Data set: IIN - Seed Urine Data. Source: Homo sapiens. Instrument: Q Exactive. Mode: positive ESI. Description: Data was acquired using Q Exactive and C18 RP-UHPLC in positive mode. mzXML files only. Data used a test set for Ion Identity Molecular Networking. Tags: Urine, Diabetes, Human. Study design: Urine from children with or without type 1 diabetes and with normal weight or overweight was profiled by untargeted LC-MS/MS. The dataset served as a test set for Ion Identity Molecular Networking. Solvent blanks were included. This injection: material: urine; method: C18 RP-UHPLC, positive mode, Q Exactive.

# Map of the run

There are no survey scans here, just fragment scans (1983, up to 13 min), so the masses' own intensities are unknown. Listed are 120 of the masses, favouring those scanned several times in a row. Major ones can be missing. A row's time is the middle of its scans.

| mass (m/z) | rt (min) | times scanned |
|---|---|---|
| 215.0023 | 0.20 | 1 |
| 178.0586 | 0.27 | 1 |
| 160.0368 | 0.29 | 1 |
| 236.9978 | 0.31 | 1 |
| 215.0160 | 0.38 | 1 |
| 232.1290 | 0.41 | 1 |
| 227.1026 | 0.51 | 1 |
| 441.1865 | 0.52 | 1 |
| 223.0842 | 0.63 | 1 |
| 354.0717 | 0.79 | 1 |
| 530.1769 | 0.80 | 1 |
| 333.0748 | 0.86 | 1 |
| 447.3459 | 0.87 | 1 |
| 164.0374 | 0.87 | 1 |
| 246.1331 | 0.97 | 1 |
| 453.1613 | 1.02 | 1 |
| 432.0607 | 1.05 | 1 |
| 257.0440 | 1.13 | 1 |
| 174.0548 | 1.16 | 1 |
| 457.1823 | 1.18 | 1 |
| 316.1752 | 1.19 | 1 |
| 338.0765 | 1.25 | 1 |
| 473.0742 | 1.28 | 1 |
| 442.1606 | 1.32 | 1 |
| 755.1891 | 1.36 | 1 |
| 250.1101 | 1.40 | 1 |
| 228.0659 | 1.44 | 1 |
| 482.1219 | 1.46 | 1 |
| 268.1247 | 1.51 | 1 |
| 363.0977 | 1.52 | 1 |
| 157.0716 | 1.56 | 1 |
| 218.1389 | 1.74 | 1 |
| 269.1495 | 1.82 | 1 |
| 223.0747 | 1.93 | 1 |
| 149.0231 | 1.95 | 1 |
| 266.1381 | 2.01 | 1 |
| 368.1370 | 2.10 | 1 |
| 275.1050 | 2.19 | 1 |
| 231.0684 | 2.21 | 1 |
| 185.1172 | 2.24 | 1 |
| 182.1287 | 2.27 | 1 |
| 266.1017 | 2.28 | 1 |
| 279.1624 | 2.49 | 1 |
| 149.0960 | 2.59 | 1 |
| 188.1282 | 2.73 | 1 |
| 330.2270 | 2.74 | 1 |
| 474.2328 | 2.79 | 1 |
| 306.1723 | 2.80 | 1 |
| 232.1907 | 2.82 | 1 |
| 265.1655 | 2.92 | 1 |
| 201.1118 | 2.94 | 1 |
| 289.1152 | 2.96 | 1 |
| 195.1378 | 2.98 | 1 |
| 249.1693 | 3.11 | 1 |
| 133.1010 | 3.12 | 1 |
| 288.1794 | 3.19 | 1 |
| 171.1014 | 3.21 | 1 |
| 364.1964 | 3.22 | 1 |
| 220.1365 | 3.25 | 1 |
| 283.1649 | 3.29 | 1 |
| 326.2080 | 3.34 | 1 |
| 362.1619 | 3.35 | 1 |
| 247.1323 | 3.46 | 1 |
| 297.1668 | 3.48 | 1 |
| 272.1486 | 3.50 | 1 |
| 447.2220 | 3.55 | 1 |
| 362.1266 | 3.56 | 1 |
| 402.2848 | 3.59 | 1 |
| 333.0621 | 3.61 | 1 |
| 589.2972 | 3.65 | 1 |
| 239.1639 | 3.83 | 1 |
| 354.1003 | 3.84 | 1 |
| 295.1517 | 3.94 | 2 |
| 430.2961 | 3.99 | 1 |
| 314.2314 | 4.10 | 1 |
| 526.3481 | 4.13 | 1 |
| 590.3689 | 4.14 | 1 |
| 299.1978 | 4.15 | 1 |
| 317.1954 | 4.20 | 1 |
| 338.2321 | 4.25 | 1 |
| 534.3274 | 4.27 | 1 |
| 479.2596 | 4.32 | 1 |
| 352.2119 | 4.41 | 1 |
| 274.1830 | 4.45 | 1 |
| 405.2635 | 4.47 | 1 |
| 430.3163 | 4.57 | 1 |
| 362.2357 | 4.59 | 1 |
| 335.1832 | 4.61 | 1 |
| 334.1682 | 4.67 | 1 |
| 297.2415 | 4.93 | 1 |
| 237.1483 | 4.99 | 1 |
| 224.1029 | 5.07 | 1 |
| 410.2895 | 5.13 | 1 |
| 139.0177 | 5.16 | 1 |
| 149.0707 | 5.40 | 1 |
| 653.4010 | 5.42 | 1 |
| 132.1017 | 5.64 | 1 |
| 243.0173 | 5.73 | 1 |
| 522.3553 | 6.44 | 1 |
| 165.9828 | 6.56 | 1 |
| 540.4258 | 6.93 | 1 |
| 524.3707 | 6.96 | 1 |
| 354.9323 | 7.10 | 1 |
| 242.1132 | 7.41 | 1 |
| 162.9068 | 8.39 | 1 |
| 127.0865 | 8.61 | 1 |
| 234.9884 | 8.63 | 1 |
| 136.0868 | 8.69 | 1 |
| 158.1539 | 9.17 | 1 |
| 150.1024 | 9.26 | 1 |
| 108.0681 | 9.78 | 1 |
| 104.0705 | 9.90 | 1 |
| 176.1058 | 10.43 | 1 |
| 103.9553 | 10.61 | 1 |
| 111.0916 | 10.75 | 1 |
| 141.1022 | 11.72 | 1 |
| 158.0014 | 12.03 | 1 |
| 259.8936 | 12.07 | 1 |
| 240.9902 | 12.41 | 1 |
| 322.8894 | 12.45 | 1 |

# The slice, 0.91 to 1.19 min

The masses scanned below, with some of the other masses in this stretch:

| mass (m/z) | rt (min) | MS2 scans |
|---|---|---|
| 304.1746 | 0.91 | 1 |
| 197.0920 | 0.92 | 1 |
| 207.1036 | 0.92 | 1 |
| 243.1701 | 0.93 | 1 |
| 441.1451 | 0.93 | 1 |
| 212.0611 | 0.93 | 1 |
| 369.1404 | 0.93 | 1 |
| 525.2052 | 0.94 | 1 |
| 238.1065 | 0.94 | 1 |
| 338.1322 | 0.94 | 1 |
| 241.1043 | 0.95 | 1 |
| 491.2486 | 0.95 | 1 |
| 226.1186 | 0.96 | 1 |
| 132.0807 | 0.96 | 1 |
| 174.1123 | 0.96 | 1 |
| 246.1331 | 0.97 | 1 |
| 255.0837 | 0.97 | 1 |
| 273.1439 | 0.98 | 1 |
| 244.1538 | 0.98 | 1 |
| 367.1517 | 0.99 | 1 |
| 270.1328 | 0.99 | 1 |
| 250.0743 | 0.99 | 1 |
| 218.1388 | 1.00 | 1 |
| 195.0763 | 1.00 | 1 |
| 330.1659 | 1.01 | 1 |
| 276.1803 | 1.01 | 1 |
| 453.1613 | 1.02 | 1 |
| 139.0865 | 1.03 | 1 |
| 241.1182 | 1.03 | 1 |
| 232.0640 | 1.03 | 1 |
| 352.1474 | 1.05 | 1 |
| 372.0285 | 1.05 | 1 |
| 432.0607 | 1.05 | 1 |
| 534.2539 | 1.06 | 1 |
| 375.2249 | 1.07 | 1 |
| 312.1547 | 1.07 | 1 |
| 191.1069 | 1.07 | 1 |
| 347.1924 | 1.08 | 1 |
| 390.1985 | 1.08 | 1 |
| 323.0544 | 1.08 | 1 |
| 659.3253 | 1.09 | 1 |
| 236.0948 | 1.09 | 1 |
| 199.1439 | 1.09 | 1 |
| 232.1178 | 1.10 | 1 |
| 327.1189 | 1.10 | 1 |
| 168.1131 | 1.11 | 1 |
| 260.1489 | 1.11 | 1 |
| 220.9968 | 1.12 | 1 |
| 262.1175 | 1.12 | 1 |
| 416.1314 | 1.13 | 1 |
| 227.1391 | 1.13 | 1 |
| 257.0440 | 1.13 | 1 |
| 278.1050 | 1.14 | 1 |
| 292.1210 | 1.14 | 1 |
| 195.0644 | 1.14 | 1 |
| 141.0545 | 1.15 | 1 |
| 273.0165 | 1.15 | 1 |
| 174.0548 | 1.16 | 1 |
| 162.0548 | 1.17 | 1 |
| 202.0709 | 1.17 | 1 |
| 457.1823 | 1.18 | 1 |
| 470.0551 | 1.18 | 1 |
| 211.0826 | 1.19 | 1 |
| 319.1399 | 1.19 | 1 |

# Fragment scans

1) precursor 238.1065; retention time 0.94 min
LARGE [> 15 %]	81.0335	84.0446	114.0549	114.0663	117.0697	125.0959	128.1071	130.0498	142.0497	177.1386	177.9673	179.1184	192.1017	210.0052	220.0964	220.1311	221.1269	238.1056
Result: Mass differences fit H2O to 220.0964, CH2O2 to 192.1017. Low-mass fragments fit 142.0497 C6H8NO3+, 130.0498 C5H8NO3+, 128.1071 C7H14NO+, 125.0959 C8H13O+, 117.0697 C9H9+, 114.0663 C4H8N3O+, 114.0549 C5H8NO2+, 84.0446 C4H6NO+, 81.0335 C5H5O+. Often a marker: 84.0446 (glutamate or glutamine fragment); isomers are possible. Formula: undetermined. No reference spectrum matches.

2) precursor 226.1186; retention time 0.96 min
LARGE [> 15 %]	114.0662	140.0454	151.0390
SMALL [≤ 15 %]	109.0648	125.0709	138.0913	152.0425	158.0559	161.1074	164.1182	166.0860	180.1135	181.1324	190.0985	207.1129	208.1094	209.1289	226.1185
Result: Likely formula C10H15N3O3 ([M+H]+, ion C10H16N3O3+).
Annotated peaks: 114.0662 C4H8N3O+; 125.0709 C6H9N2O+; 138.0913 C8H12NO+; 140.0454 C5H6N3O2+; 151.0390 C8H7O3+; 164.1182 C9H14N3+; 180.1135 C9H14N3O+; 226.1185 C10H16N3O3+ (precursor)

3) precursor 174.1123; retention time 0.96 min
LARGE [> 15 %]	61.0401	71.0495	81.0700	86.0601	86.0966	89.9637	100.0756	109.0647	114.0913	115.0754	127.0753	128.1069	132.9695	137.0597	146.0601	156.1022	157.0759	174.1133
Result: Likely formula C8H15NO3 ([M+H]+, ion C8H16NO3+).
Annotated peaks: 71.0495 C4H7O+; 81.0700 C6H9+; 86.0601 C4H8NO+; 86.0966 C5H12N+; 100.0756 C5H10NO+; 109.0647 C7H9O+; 114.0913 C6H12NO+; 115.0754 C6H11O2+; 127.0753 C7H11O2+; 128.1069 C7H14NO+; 156.1022 C8H14NO2+; 174.1133 C8H16NO3+ (precursor)

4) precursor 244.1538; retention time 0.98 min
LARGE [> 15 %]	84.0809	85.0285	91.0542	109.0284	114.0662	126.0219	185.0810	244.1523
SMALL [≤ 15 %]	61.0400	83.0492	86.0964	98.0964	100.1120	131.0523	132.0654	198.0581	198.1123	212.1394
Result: acylcarnitine; CAR 5:1; C12H21NO4; [M+H]+.
Annotated peaks: 83.0492 C5H7O+; 84.0809 C5H10N+; 85.0285 C4H5O2+; 86.0964 C5H12N+; 91.0542 C7H7+; 98.0964 C6H12N+; 100.1120 C6H14N+; 109.0284 C6H5O2+; 132.0654 C5H10NO3+; 185.0810 C9H13O4+; 198.1123 C10H16NO3+; 244.1523 C12H22NO4+ (precursor)

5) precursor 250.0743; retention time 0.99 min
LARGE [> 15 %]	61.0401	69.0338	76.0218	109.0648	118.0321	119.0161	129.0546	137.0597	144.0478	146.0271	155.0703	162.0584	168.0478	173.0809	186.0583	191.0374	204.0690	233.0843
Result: Likely formula C9H15NO5S ([M+H]+, ion C9H16NO5S+). Class: Carboxylic acids and derivatives.
Annotated peaks: 69.0338 C4H5O+; 76.0218 C2H6NS+; 109.0648 C7H9O+; 118.0321 C4H8NOS+; 119.0161 C4H7O2S+; 129.0546 C6H9O3+; 137.0597 C8H9O2+; 144.0478 C6H10NOS+; 146.0271 C5H8NO2S+; 155.0703 C8H11O3+; 162.0584 C6H12NO2S+; 168.0478 C8H10NOS+; 173.0809 C8H13O4+; 186.0583 C8H12NO2S+; 191.0374 C7H11O4S+; 204.0690 C8H14NO3S+
Ranked candidates for C9H15NO5S [M+H]+: CC(=O)NC(CSCC(C)C(=O)O)C(=O)O, p=16%; 3-[(2R)-2-acetamido-2-carboxyethyl]sulfanylbutanoic acid, CC(=O)NC(CSC(C)CC(=O)O)C(=O)O, p=10%; none of these, p=74%

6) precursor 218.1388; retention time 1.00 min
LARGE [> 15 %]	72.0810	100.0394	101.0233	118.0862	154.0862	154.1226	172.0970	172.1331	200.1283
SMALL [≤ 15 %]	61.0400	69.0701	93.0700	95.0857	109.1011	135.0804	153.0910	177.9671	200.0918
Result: Composition C10H20NO4+; not identified further. Class: Carboxylic acids and derivatives.
Annotated peaks: 69.0701 C5H9+; 72.0810 C4H10N+; 93.0700 C7H9+; 95.0857 C7H11+; 100.0394 C4H6NO2+; 101.0233 C4H5O3+; 109.1011 C8H13+; 118.0862 C5H12NO2+; 135.0804 C9H11O+; 153.0910 C9H13O2+; 154.0862 C8H12NO2+; 154.1226 C9H16NO+; 172.0970 C8H14NO3+; 172.1331 C9H18NO2+; 200.1283 C10H18NO3+

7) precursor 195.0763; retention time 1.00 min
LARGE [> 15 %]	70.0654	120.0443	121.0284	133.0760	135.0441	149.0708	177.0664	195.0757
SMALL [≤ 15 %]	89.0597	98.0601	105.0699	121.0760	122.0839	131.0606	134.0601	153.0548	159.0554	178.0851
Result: Likely formula C9H10N2O3 ([M+H]+, ion C9H11N2O3+).
Annotated peaks: 70.0654 C4H8N+; 98.0601 C5H8NO+; 105.0699 C8H9+; 120.0443 C7H6NO+; 121.0284 C7H5O2+; 121.0760 C7H9N2+; 131.0606 C8H7N2+; 133.0760 C8H9N2+; 134.0601 C8H8NO+; 135.0441 C8H7O2+; 149.0708 C8H9N2O+; 153.0548 C8H9O3+; 159.0554 C9H7N2O+; 177.0664 C9H9N2O2+; 195.0757 C9H11N2O3+ (precursor)

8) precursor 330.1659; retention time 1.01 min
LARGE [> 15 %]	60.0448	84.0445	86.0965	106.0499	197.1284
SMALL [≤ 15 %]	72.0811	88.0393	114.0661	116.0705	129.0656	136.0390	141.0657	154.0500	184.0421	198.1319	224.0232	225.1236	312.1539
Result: Composition C14H24N3O6+; not identified further. Class: Carboxylic acids and derivatives.
Annotated peaks: 60.0448 C2H6NO+; 84.0445 C4H6NO+; 86.0965 C5H12N+; 88.0393 C3H6NO2+; 106.0499 C3H8NO3+; 114.0661 C4H8N3O+; 116.0705 C5H10NO2+; 129.0656 C5H9N2O2+; 141.0657 C6H9N2O2+; 197.1284 C10H17N2O2+; 225.1236 C11H17N2O3+; 312.1539 C14H22N3O5+
Ranked candidates: Glu-Leu-Ser, CC(C)CC(NC(=O)C(N)CCC(=O)O)C(=O)NC(CO)C(=O)O as [M+H-H2O]+, p=12%; CC(C)CC(NC(=O)C1CCC(=O)N1)C(=O)NC(CO)C(=O)O as [M+H]+ (in silico), p=7%; Glu-Ile-Ser, CCC(C)C(NC(=O)C(N)CCC(=O)O)C(=O)NC(CO)C(=O)O as [M+H-H2O]+, p=4%; none of these, p=77%

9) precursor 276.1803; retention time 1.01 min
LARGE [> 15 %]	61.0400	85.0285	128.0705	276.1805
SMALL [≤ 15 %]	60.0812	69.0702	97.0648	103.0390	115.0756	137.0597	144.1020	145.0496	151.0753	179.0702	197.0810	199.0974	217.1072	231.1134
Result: Fragments are those of a acylcarnitine. Mass fits CAR 6:0;O, C13H25NO5, as [M+H]+.
Annotated peaks: 60.0812 C3H10N+; 69.0702 C5H9+; 85.0285 C4H5O2+; 97.0648 C6H9O+; 103.0390 C4H7O3+; 115.0756 C6H11O2+; 128.0705 C6H10NO2+; 144.1020 C7H14NO2+; 145.0496 C6H9O4+; 151.0753 C9H11O2+; 199.0974 C10H15O4+; 217.1072 C10H17O5+; 276.1805 C13H26NO5+ (precursor)

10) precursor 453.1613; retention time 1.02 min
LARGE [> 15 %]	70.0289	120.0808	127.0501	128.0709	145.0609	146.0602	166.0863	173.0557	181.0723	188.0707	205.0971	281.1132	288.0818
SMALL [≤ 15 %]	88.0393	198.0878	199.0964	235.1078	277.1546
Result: Likely formula C19H24N4O9 ([M+H]+, ion C19H25N4O9+).
Annotated peaks: 70.0289 C3H4NO+; 88.0393 C3H6NO2+; 120.0808 C8H10N+; 127.0501 C5H7N2O2+; 128.0709 C6H10NO2+; 145.0609 C5H9N2O3+; 146.0602 C9H8NO+; 166.0863 C9H12NO2+; 173.0557 C6H9N2O4+; 181.0723 C7H9N4O2+; 188.0707 C11H10NO2+; 198.0878 C8H12N3O3+; 199.0964 C10H15O4+; 205.0971 C11H13N2O2+; 235.1078 C12H15N2O3+; 277.1546 C15H21N2O3+; 281.1132 C13H17N2O5+; 288.0818 C10H14N3O7+
Ranked candidates for C19H24N4O9 [M+H]+: NCC(=O)NC(CC(=O)O)C(=O)NC(CC(=O)O)C(=O)NC(Cc1ccccc1)C(=O)O (in silico), p=7%; NC(CC(=O)O)C(=O)NCC(=O)NC(CC(=O)O)C(=O)NC(Cc1ccccc1)C(=O)O (in silico), p=4%; none of these, p=89%

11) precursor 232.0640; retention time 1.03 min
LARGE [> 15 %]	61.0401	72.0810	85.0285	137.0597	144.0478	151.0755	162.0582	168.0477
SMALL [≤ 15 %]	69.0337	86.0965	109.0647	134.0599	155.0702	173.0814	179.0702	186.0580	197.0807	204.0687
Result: Appears at about the same time as scan 5, and together they fit one molecule, C9H15NO5S, as [M+H]+ there and [M+H-H2O]+ here. That would make the ion C9H14NO4S+.
Annotated peaks: 69.0337 C4H5O+; 72.0810 C4H10N+; 85.0285 C4H5O2+; 86.0965 C5H12N+; 109.0647 C7H9O+; 134.0599 C8H8NO+; 137.0597 C8H9O2+; 144.0478 C6H10NOS+; 151.0755 C9H11O2+; 155.0702 C8H11O3+; 162.0582 C6H12NO2S+; 168.0477 C8H10NOS+; 173.0814 C8H13O4+; 186.0580 C8H12NO2S+; 204.0687 C8H14NO3S+
Ranked candidates for C9H15NO5S [M+H-H2O]+: CC(=O)NC(CSCC(C)C(=O)O)C(=O)O, p=7%; CC(=O)NC(CSCCCC(=O)O)C(=O)O (in silico), p=3%; none of these, p=90%

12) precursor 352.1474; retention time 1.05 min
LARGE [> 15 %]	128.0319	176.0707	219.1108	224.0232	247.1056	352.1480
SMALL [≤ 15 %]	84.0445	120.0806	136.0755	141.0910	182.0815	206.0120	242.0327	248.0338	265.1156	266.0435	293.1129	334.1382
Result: Likely formula C14H23N3O6 ([M+Na]+, ion C14H23N3NaO6+).
Annotated peaks: 84.0445 C4H6NO+; 120.0806 C8H10N+; 128.0319 C3H7NNaO3+; 136.0755 C8H10NO+; 141.0910 C8H13O2+; 176.0707 C10H10NO2+; 182.0815 C9H12NO3+; 219.1108 C10H16N2NaO2+; 247.1056 C11H16N2NaO3+; 265.1156 C11H18N2NaO4+; 293.1129 C14H17N2O5+; 334.1382 C14H21N3NaO5+; 352.1480 C14H23N3NaO6+ (precursor)

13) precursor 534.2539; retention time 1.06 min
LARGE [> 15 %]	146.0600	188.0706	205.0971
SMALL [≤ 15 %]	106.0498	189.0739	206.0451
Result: Composition C25H36N5O8+; not identified further.
Annotated peaks: 106.0498 C3H8NO3+; 146.0600 C9H8NO+; 188.0706 C11H10NO2+; 205.0971 C11H13N2O2+

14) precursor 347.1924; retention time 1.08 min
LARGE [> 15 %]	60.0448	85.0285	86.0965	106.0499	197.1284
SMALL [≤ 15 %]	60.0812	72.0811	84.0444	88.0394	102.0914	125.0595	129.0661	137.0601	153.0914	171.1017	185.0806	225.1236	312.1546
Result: Comes out with scan 12, and the two masses fit one molecule, C14H23N3O6, as [M+Na]+ there and [M+NH4]+ here. That would make the ion C14H27N4O6+.
Annotated peaks: 60.0448 C2H6NO+; 60.0812 C3H10N+; 72.0811 C4H10N+; 84.0444 C4H6NO+; 85.0285 C4H5O2+; 86.0965 C5H12N+; 88.0394 C3H6NO2+; 102.0914 C5H12NO+; 106.0499 C3H8NO3+; 125.0595 C7H9O2+; 129.0661 C5H9N2O2+; 137.0601 C8H9O2+; 153.0914 C9H13O2+; 171.1017 C9H15O3+; 185.0806 C9H13O4+; 197.1284 C10H17N2O2+; 225.1236 C11H17N2O3+; 312.1546 C14H22N3O5+
Ranked candidates: Gln-Ile-Ser, CCC(C)C(NC(=O)C(N)CCC(N)=O)C(=O)NC(CO)C(=O)O as [M+H]+, p=5%; Gln-Leu-Ser, CC(C)CC(NC(=O)C(N)CCC(N)=O)C(=O)NC(CO)C(=O)O as [M+H]+, p=5%; CC(C)CC(NC(=O)C1CCC(=O)N1)C(=O)NC(CO)C(=O)O as [M+NH4]+ (in silico), p=4%; none of these, p=86%

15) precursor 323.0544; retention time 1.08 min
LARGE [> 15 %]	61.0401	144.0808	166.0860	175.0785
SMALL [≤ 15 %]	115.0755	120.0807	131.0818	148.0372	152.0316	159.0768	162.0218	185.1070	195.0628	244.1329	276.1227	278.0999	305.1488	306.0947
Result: Low-mass fragments fit 159.0768 C6H11N2O3+, 144.0808 C10H10N+, 120.0807 C8H10N+, 115.0755 C6H11O2+. Tentative formulas, best first: C10H15N2O8S+, score 0.27. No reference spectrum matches.

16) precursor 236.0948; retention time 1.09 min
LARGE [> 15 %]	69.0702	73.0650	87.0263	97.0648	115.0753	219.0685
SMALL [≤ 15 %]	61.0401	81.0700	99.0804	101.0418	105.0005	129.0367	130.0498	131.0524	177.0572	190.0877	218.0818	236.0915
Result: Composition C9H18NO4S+; not identified further. Class: Carboxylic acids and derivatives.
Annotated peaks: 69.0702 C5H9+; 73.0650 C4H9O+; 81.0700 C6H9+; 87.0263 C4H7S+; 97.0648 C6H9O+; 99.0804 C6H11O+; 101.0418 C5H9S+; 105.0005 C3H5O2S+; 115.0753 C6H11O2+; 129.0367 C6H9OS+; 130.0498 C5H8NO3+; 131.0524 C6H11OS+; 177.0572 C7H13O3S+; 219.0685 C9H15O4S+

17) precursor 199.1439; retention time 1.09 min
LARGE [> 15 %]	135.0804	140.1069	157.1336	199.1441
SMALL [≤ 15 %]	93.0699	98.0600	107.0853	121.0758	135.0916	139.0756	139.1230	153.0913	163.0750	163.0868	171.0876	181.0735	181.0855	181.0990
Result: Composition C10H19N2O2+; not identified further.
Annotated peaks: 93.0699 C7H9+; 98.0600 C5H8NO+; 107.0853 C8H11+; 121.0758 C7H9N2+; 135.0804 C9H11O+; 135.0916 C8H11N2+; 139.0756 C8H11O2+; 139.1230 C8H15N2+; 140.1069 C8H14NO+; 153.0913 C9H13O2+; 157.1336 C8H17N2O+; 199.1441 C10H19N2O2+ (precursor)

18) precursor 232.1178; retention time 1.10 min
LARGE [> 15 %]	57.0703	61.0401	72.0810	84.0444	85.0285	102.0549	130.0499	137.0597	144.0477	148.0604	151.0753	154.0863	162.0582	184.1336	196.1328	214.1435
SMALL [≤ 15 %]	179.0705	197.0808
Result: Best ion formula, uncertain: C10H18NO5+.
Annotated peaks: 57.0703 C4H9+; 72.0810 C4H10N+; 84.0444 C4H6NO+; 85.0285 C4H5O2+; 102.0549 C4H8NO2+; 130.0499 C5H8NO3+; 137.0597 C8H9O2+; 148.0604 C5H10NO4+; 151.0753 C9H11O2+; 154.0863 C8H12NO2+; 179.0705 C10H11O3+; 197.0808 C10H13O4+

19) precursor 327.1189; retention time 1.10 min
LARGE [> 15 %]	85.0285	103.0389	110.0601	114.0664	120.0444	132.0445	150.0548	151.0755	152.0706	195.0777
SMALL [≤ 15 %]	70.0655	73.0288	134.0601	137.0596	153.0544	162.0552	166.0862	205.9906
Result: Likely formula C14H18N2O7 ([M+H]+, ion C14H19N2O7+).
Annotated peaks: 70.0655 C4H8N+; 73.0288 C3H5O2+; 85.0285 C4H5O2+; 103.0389 C4H7O3+; 110.0601 C6H8NO+; 120.0444 C7H6NO+; 132.0445 C8H6NO+; 134.0601 C8H8NO+; 137.0596 C8H9O2+; 150.0548 C8H8NO2+; 151.0755 C9H11O2+; 152.0706 C8H10NO2+; 153.0544 C8H9O3+; 162.0552 C9H8NO2+; 166.0862 C9H12NO2+

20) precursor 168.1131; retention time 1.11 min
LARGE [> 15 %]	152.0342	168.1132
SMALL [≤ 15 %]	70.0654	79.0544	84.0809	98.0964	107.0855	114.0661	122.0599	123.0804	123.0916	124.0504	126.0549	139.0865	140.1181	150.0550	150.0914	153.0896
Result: Best ion formula, uncertain: C8H14N3O+.

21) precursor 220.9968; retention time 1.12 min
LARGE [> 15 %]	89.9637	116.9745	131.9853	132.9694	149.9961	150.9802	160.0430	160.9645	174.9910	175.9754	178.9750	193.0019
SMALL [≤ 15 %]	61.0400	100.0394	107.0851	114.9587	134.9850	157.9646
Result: Reads as inorganic or metal-containing ion.

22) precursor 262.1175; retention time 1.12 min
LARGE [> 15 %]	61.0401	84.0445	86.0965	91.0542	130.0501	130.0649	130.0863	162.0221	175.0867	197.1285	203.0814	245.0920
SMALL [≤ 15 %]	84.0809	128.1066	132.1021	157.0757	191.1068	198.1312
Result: Composition C13H16N3O3+; not identified further.
Annotated peaks: 84.0445 C4H6NO+; 84.0809 C5H10N+; 86.0965 C5H12N+; 91.0542 C7H7+; 130.0501 C5H8NO3+; 130.0649 C9H8N+; 130.0863 C6H12NO2+; 157.0757 C10H9N2+; 175.0867 C10H11N2O+; 191.1068 C12H15O2+; 203.0814 C11H11N2O2+; 245.0920 C13H13N2O3+

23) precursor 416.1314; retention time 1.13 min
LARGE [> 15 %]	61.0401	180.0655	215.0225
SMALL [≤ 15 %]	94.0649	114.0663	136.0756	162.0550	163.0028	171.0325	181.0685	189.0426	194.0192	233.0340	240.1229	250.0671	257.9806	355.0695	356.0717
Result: Low-mass fragments fit 114.0663 C4H8N3O+, 94.0649 C6H8N+. Formula: undetermined. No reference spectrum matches.

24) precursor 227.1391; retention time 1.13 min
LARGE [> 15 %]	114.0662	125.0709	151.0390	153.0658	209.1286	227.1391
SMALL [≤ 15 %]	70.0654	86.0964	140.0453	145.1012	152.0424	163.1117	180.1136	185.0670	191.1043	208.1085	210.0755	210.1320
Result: Likely formula C11H18N2O3 ([M+H]+, ion C11H19N2O3+).
Annotated peaks: 70.0654 C4H8N+; 86.0964 C5H12N+; 125.0709 C6H9N2O+; 153.0658 C7H9N2O2+; 209.1286 C11H17N2O2+; 227.1391 C11H19N2O3+ (precursor)
Ranked candidates for C11H18N2O3 [M+H]+: cyclo(2-Hydroxy-Pro-Leu), CC(C)CC1NC(=O)C2(O)CCCN2C1=O, p=7%; Cyclo-(L-Pro-4-OH-Leu), CC(C)(O)CC1NC(=O)C2CCCN2C1=O, p=6%; none of these, p=87%

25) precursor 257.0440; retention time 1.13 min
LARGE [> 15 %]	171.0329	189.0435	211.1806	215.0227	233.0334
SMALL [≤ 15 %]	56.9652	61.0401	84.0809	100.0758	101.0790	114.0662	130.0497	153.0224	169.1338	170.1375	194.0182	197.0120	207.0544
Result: Low-mass fragments fit 130.0497 C5H8NO3+, 114.0662 C4H8N3O+, 100.0758 C5H10NO+. Formula: undetermined. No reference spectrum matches.

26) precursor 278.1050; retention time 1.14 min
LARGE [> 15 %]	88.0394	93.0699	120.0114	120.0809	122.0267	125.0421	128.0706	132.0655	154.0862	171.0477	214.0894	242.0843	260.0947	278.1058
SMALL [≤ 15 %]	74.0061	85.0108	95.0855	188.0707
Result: Best ion formula, uncertain: C11H20NO5S+.
Annotated peaks: 74.0061 C2H4NS+; 85.0108 C4H5S+; 88.0394 C3H6NO2+; 93.0699 C7H9+; 95.0855 C7H11+; 120.0114 C3H6NO2S+; 120.0809 C8H10N+; 122.0267 C3H8NO2S+; 125.0421 C7H9S+; 128.0706 C6H10NO2+; 132.0655 C5H10NO3+; 154.0862 C8H12NO2+; 171.0477 C8H11O2S+; 188.0707 C11H10NO2+; 214.0894 C10H16NO2S+; 242.0843 C11H16NO3S+; 260.0947 C11H18NO4S+; 278.1058 C11H20NO5S+ (precursor)

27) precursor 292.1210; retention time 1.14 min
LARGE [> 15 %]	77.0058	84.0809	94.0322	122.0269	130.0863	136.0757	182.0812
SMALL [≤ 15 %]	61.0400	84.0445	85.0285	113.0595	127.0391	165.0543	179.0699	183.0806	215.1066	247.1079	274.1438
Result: Low-mass fragments fit 136.0757 C8H10NO+, 130.0863 C6H12NO2+, 127.0391 C6H7O3+, 113.0595 C6H9O2+, 85.0285 C4H5O2+, 84.0809 C5H10N+, 84.0445 C4H6NO+. Often a marker: 136.0757 (tyrosine immonium), 84.0809 (lysine or pipecolate immonium); isomers are possible. Tentative formulas, best first: C12H22NO5S+, score 0.36. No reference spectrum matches.

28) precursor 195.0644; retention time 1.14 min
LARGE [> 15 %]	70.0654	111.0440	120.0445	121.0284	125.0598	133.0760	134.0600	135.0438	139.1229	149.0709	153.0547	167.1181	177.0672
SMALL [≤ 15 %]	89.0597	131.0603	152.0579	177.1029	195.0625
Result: Mass differences fit C2H2O to 153.0547, C2H4O2 to 135.0438. Low-mass fragments fit 153.0547 C8H9O3+, 131.0603 C8H7N2+, 125.0598 C7H9O2+, 111.0440 C6H7O2+, 89.0597 C4H9O2+. Formula: undetermined. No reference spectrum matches.

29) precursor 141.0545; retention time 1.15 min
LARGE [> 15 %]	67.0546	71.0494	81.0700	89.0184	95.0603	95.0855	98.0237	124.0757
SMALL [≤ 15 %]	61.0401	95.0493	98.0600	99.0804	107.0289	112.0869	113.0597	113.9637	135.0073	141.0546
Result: Best ion formula, uncertain: C7H9O3+.
Annotated peaks: 67.0546 C5H7+; 71.0494 C4H7O+; 95.0493 C6H7O+; 113.0597 C6H9O2+; 141.0546 C7H9O3+ (precursor)

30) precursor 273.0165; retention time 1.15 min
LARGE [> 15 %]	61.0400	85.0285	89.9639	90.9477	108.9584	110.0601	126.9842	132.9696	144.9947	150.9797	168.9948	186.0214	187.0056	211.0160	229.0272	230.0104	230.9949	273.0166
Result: Likely iron adduct ion: FeC8H13N2O5+.

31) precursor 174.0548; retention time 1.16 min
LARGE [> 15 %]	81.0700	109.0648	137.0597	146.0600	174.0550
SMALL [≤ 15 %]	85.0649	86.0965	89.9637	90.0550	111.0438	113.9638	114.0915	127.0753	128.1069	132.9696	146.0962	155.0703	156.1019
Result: Likely formula C10H7NO2 ([M+H]+, ion C10H8NO2+).

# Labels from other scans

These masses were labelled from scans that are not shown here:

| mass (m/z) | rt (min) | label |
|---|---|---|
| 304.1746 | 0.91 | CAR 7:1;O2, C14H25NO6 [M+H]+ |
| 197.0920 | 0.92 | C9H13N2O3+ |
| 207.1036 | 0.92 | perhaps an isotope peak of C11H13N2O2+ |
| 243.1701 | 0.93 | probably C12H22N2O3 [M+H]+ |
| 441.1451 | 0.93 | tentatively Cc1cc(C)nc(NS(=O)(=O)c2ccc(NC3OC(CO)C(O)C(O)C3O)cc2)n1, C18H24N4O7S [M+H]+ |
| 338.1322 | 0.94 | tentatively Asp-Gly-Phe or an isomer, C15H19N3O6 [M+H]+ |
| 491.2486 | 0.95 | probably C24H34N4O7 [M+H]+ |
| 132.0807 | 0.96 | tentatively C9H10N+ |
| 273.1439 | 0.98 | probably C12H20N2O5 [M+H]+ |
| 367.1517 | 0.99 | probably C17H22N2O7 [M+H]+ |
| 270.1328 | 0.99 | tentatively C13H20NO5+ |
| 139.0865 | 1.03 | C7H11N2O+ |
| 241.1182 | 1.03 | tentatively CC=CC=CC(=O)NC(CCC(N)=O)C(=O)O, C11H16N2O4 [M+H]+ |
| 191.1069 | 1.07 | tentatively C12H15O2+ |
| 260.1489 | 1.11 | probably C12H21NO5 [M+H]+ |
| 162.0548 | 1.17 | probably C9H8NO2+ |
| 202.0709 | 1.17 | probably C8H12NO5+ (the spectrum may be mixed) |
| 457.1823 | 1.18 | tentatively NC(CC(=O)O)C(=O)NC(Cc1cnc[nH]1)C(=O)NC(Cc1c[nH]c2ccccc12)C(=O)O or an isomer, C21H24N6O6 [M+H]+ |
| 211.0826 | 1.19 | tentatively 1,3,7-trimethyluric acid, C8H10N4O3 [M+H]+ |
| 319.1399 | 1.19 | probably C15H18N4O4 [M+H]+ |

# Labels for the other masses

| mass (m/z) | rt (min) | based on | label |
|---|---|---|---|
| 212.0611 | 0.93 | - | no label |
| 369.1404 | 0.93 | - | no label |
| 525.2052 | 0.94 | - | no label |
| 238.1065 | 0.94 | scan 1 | no label |
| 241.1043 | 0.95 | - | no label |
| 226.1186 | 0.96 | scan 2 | probably C10H15N3O3 [M+H]+ |
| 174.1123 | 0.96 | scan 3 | probably C8H15NO3 [M+H]+ |
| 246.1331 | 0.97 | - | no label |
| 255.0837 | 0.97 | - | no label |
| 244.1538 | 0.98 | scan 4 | CAR 5:1, C12H21NO4 [M+H]+ |
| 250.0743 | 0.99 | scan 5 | probably C9H15NO5S [M+H]+ |
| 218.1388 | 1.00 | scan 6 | C10H20NO4+ |
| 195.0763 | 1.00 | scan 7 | probably C9H10N2O3 [M+H]+ |
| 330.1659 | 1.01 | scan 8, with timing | probably [M+H]+ of the molecule that gives 347.1924 (C14H23N3O6) |
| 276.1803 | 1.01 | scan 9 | CAR 6:0;O, C13H25NO5 [M+H]+ |
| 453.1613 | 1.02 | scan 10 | probably C19H24N4O9 [M+H]+ |
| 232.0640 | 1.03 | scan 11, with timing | probably [M+H-H2O]+ of the molecule that gives 250.0743 (C9H15NO5S) |
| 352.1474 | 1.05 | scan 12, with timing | probably [M+Na]+ of the molecule that gives 347.1924 (C14H23N3O6) |
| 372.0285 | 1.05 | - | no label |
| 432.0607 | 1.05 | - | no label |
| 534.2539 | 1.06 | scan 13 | C25H36N5O8+ |
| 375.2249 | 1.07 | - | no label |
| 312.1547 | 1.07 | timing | probably [M+H-H2O]+ of the molecule that gives 347.1924 (C14H23N3O6) |
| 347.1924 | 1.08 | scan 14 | probably C14H23N3O6 [M+NH4]+ |
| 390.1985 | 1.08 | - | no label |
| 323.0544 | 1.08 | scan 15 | no label |
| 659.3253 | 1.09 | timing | probably [2M+H]+ of the molecule that gives 347.1924 (C14H23N3O6) |
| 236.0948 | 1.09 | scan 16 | C9H18NO4S+ |
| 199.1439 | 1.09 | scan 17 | C10H19N2O2+ |
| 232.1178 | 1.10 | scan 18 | tentatively C10H18NO5+ |
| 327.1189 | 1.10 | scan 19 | probably C14H18N2O7 [M+H]+ |
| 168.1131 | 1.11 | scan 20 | tentatively C8H14N3O+ |
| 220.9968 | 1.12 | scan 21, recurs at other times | probably an inorganic or metal-containing ion (perhaps background, or a peak's tail) |
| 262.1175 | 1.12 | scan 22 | C13H16N3O3+ |
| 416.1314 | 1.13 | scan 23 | no label |
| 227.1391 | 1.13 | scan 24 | probably C11H18N2O3 [M+H]+ |
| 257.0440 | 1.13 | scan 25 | no label |
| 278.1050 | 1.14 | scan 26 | tentatively C11H20NO5S+ |
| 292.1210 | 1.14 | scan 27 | no label |
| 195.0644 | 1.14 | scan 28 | no label |
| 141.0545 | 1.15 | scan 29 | tentatively C7H9O3+ |
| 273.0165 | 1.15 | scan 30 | probably an iron adduct ion |
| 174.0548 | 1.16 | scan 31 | probably C10H7NO2 [M+H]+ |
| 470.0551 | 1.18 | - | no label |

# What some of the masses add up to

- At 0.99 min, 2 masses probably come from one molecule, C9H15NO5S: 250.0743 [M+H]+ and 232.0640 [M+H-H2O]+.
- At 1.08 min, 5 masses probably come from one molecule, C14H23N3O6: 347.1924 [M+NH4]+, 330.1659 [M+H]+, 352.1474 [M+Na]+, 312.1547 [M+H-H2O]+ and 659.3253 [2M+H]+.